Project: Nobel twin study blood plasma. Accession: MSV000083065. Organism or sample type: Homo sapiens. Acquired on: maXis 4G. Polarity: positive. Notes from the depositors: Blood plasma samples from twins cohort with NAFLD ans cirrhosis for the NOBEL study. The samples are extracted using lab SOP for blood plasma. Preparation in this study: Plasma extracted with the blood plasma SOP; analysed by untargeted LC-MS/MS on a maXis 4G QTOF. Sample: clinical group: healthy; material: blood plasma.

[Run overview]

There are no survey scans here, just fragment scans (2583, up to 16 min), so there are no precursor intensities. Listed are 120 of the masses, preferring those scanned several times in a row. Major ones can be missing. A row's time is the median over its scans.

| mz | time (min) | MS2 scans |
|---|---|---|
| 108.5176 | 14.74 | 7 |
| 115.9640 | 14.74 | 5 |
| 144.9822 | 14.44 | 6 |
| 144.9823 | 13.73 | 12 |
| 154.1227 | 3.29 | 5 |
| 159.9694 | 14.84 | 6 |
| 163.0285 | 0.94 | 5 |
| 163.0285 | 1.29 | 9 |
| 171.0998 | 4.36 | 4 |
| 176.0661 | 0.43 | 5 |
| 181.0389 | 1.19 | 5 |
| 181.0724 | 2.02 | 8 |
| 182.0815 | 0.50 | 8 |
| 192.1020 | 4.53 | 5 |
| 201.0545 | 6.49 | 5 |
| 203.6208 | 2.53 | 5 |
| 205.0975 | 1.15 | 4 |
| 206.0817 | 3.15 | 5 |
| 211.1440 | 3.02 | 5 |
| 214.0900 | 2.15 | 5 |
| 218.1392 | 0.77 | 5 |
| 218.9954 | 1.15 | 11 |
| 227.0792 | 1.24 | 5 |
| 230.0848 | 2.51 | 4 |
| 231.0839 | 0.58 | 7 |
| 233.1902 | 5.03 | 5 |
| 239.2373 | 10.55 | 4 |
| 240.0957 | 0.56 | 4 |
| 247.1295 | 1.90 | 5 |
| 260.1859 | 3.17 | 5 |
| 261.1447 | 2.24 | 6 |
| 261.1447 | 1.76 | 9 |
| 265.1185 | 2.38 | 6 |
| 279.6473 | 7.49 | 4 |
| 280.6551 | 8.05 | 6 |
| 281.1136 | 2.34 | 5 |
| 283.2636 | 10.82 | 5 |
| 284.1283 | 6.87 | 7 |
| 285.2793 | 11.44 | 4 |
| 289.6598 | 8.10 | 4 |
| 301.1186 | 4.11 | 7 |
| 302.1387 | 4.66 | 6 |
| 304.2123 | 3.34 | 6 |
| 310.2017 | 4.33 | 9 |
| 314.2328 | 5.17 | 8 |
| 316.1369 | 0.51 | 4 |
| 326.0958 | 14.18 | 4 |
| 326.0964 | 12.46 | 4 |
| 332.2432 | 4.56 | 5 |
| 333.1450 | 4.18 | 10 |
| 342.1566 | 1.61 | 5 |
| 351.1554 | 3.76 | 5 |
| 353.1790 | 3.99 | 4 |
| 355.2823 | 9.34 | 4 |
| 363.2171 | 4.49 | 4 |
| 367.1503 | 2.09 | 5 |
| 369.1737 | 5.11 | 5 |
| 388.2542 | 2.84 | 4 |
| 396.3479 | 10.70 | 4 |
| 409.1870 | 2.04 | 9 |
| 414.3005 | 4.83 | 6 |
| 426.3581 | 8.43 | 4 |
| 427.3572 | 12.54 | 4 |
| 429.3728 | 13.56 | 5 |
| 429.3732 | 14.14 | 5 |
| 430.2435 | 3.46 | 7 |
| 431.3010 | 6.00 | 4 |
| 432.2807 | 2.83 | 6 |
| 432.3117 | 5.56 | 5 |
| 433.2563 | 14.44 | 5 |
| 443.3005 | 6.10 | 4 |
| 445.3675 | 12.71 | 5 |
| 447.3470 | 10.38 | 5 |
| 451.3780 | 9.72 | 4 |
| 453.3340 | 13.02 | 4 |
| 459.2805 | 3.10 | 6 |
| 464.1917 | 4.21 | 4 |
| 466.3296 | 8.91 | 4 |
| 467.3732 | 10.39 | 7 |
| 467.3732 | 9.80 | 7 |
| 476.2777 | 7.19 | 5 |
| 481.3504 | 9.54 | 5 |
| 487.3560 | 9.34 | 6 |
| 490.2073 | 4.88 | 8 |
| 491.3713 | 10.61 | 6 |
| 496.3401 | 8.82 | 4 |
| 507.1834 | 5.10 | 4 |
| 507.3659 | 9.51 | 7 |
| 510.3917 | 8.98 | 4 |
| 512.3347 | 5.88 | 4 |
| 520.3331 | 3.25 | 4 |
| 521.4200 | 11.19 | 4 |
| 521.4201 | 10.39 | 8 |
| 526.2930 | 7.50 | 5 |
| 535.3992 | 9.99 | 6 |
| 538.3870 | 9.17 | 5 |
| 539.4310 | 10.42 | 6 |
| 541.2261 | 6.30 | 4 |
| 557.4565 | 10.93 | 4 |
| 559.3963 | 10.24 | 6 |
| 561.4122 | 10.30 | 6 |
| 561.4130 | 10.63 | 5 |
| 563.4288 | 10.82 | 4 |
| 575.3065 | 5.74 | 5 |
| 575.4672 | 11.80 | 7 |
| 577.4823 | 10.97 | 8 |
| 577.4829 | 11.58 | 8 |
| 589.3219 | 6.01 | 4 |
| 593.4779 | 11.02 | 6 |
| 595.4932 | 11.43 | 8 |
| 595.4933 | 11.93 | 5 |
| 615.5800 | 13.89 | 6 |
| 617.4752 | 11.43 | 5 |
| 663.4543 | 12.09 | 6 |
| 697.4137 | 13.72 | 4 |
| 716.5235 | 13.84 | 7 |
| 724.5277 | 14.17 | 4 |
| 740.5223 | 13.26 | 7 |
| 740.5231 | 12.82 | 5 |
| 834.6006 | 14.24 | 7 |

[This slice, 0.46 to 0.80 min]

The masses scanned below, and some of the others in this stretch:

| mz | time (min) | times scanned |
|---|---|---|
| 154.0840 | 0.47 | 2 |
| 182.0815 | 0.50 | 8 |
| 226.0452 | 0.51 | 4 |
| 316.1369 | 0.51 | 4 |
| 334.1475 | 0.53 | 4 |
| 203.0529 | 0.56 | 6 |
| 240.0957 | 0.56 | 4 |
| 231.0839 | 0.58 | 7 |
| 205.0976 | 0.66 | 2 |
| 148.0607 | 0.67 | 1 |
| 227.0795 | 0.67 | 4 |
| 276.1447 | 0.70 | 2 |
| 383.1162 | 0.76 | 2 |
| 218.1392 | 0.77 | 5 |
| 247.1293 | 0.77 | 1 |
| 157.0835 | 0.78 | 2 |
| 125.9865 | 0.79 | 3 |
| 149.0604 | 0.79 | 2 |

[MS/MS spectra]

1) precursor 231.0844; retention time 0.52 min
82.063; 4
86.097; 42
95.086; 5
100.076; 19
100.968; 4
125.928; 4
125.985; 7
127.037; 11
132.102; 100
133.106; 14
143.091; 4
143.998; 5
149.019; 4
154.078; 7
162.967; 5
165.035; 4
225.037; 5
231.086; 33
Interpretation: Low-mass fragments fit 100.076 C5H10NO+.

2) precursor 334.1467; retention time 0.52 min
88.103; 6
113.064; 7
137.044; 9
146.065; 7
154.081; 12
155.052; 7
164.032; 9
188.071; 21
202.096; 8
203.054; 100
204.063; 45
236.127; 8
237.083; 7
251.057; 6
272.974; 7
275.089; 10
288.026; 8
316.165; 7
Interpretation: Tentative composition C18H24NO3S+. A better scan would help confirm this.

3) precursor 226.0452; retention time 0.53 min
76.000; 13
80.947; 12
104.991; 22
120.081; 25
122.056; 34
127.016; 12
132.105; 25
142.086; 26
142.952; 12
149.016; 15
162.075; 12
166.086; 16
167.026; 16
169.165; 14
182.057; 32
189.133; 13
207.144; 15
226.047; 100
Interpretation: Unassigned.

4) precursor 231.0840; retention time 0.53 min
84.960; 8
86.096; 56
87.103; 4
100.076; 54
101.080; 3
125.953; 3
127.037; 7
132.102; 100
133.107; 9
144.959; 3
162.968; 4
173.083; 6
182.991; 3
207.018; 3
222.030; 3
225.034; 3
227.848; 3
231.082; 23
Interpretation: Low-mass fragments fit 100.076 C5H10NO+.

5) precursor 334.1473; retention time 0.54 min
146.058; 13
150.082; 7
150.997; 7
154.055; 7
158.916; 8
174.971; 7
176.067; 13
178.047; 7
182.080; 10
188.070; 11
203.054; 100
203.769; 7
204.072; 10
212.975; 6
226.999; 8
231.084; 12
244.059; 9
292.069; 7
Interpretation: Tentative composition C18H24NO3S+. A better scan would help confirm this.

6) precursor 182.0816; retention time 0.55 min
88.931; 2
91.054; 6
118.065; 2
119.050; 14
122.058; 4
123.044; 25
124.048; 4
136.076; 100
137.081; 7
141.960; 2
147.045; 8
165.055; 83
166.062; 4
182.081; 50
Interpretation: Losses: H3N (ammonia) to 165.055, CH2O2 (formic acid (or H2O + CO)) to 136.076. Diagnostic: 136.076 tyrosine immonium, 91.054 benzyl/tropylium. C9H11NO3, seen as [M+H]+. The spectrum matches Tyrosine, NC(Cc1ccc(O)cc1)C(=O)O (MSI level 2).

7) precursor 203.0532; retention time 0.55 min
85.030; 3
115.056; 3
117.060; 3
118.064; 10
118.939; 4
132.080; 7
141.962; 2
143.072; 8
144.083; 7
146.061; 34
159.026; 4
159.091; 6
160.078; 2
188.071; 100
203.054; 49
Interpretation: Probably not a sample metabolite as such: calcium adduct ion, CaC6H15N2OS+.

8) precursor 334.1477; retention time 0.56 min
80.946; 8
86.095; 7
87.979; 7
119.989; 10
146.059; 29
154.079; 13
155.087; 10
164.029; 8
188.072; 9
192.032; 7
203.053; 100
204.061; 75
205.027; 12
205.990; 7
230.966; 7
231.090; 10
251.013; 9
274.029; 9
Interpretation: Ion C18H24NO3S+, likely [M+H]+ of C18H23NO3S; structure open. A better scan would help confirm this.

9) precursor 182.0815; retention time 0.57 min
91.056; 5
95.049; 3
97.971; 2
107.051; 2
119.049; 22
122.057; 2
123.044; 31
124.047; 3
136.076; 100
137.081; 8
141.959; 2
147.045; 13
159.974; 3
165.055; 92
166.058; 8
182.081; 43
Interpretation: [M+H]+ of Tyrosine (C9H11NO3); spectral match. NC(Cc1ccc(O)cc1)C(=O)O

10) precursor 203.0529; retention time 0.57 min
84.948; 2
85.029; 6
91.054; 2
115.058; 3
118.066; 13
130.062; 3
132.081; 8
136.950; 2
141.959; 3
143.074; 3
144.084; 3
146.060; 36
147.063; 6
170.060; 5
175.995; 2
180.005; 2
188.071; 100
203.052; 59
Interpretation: Probably not a sample metabolite as such: calcium adduct ion, CaC6H15N2OS+.

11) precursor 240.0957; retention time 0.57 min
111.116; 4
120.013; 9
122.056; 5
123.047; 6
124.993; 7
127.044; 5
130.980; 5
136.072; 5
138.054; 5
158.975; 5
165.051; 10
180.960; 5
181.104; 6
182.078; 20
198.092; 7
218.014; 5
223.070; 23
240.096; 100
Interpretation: Fragment formulas: 223.070 C8H12N2NaO4+, 182.078 C7H13NNaO3+. [M+Na]+ of C8H15N3O4; best candidate, uncertain: Acetylcitrulline, CC(=O)NC(CCCNC(N)=O)C(=O)O.

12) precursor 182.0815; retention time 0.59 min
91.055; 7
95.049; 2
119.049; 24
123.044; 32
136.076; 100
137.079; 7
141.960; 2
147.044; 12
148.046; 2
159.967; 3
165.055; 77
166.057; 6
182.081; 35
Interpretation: [M+H]+ of Tyrosine (C9H11NO3); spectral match. NC(Cc1ccc(O)cc1)C(=O)O

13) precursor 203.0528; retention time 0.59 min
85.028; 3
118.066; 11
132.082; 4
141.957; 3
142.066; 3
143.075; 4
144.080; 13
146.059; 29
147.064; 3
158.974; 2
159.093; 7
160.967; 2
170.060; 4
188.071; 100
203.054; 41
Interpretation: Probably not a sample metabolite as such: calcium adduct ion, CaC6H15N2OS+.

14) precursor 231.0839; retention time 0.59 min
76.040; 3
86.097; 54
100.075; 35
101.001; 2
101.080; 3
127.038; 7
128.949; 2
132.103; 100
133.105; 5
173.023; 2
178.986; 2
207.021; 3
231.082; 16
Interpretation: No annotation.

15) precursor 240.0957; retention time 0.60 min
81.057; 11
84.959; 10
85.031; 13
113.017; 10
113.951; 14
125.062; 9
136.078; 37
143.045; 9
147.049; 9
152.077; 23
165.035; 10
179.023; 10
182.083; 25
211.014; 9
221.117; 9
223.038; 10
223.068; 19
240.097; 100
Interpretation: Tentative composition C8H15N3NaO4+. A better scan would help confirm this.

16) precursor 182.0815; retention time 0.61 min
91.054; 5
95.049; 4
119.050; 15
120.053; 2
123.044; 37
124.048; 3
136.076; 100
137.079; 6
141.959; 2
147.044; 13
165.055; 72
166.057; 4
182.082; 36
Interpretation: Peaks explained: 165.055 C9H9O3+, 136.076 C8H10NO+. [M+H]+, C9H11NO3, NC(Cc1ccc(O)cc1)C(=O)O, Tyrosine [level 2]

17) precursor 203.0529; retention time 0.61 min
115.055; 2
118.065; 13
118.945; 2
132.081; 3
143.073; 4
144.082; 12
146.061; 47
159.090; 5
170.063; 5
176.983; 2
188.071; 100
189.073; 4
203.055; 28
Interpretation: Probably not a sample metabolite as such: calcium adduct ion, CaC6H15N2OS+.

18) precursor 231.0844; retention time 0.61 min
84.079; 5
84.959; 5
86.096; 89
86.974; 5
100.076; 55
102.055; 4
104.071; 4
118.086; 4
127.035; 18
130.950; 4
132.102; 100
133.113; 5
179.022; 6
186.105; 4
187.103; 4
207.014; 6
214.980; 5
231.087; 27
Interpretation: Low-mass fragments fit 100.076 C5H10NO+.

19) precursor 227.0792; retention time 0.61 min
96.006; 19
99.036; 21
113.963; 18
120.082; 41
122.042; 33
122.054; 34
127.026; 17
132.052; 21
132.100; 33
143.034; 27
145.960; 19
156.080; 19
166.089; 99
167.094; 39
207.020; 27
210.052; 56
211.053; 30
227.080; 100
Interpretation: The ion is C11H12N2NaO2+. Another ion of the same compound would help confirm this.

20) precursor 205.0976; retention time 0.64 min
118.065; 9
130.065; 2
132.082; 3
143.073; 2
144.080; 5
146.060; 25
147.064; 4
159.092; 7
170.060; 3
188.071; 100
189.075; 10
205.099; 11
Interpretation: Neutral formula C11H12N2O2 ([M+H]+); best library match Tryptophan, SMILES NC(Cc1c[nH]c2ccccc12)C(=O)O. Alternative with the same formula: O=C(O)CNCc1c[nH]c2ccccc12.

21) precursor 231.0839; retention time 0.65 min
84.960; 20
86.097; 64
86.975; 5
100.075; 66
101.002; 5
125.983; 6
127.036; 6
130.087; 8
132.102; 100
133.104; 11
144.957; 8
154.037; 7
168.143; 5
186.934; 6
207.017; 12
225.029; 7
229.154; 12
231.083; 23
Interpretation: Not annotated.

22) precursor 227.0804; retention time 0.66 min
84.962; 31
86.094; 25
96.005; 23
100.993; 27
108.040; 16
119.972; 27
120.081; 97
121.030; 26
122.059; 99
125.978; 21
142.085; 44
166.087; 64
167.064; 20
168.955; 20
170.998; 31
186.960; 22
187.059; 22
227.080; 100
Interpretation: Appears at about the same time as scan 20, and the two masses fit one molecule, C11H12N2O2, as [M+H]+ there and [M+Na]+ here. Without that clue: Low-mass fragments fit 120.081 C8H10N+.

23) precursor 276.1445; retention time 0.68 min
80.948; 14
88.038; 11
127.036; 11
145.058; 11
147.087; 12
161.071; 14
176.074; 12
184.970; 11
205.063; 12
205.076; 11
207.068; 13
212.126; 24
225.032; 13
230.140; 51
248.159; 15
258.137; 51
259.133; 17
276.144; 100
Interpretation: Fragments: 230.140 C11H20NO4+, 88.038 C3H6NO2+. Tentative composition C12H22NO6+.

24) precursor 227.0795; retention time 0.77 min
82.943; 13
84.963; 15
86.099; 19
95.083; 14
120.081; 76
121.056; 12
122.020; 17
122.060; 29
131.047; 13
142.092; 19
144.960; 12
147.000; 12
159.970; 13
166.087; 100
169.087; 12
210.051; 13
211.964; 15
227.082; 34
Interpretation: Comes out with scan 20, and together they fit one molecule, C11H12N2O2, as [M+H]+ there and [M+Na]+ here. The ion is then C11H12N2NaO2+.

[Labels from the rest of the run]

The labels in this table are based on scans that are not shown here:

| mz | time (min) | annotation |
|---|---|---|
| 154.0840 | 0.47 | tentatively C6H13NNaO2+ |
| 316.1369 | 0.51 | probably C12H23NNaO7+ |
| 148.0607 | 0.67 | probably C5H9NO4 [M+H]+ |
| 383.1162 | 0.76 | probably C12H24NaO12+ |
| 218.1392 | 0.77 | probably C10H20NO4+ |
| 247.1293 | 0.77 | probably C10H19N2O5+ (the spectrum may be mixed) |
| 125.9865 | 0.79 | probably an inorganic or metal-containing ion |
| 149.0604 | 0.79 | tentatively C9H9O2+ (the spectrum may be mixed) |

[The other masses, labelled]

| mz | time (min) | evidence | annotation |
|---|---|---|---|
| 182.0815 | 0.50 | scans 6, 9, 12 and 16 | putatively Tyrosine, C9H11NO3 [M+H]+ |
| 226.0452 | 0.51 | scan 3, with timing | probably [M+2Na-H]+ of the molecule that gives 182.0815 (putatively Tyrosine) |
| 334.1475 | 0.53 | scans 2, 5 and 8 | probably C18H23NO3S [M+H]+ |
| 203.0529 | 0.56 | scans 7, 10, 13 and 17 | probably a calcium adduct ion |
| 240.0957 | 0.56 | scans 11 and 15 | tentatively Acetylcitrulline, C8H15N3O4 [M+Na]+ |
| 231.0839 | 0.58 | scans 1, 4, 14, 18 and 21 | unknown |
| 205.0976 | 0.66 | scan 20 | putatively Tryptophan or an isomer, C11H12N2O2 [M+H]+ |
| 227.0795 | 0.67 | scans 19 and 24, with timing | probably [M+Na]+ of the molecule that gives 205.0976 (putatively Tryptophan or an isomer) |
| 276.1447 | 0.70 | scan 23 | tentatively C12H22NO6+ |
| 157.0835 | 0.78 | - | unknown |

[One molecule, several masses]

- At 0.50 min, 2 masses probably come from one molecule, putatively Tyrosine (C9H11NO3): 182.0815 [M+H]+ and 226.0452 [M+2Na-H]+.
- At 0.66 min, 2 masses probably come from one molecule, putatively Tryptophan or an isomer (C11H12N2O2): 205.0976 [M+H]+ and 227.0795 [M+Na]+.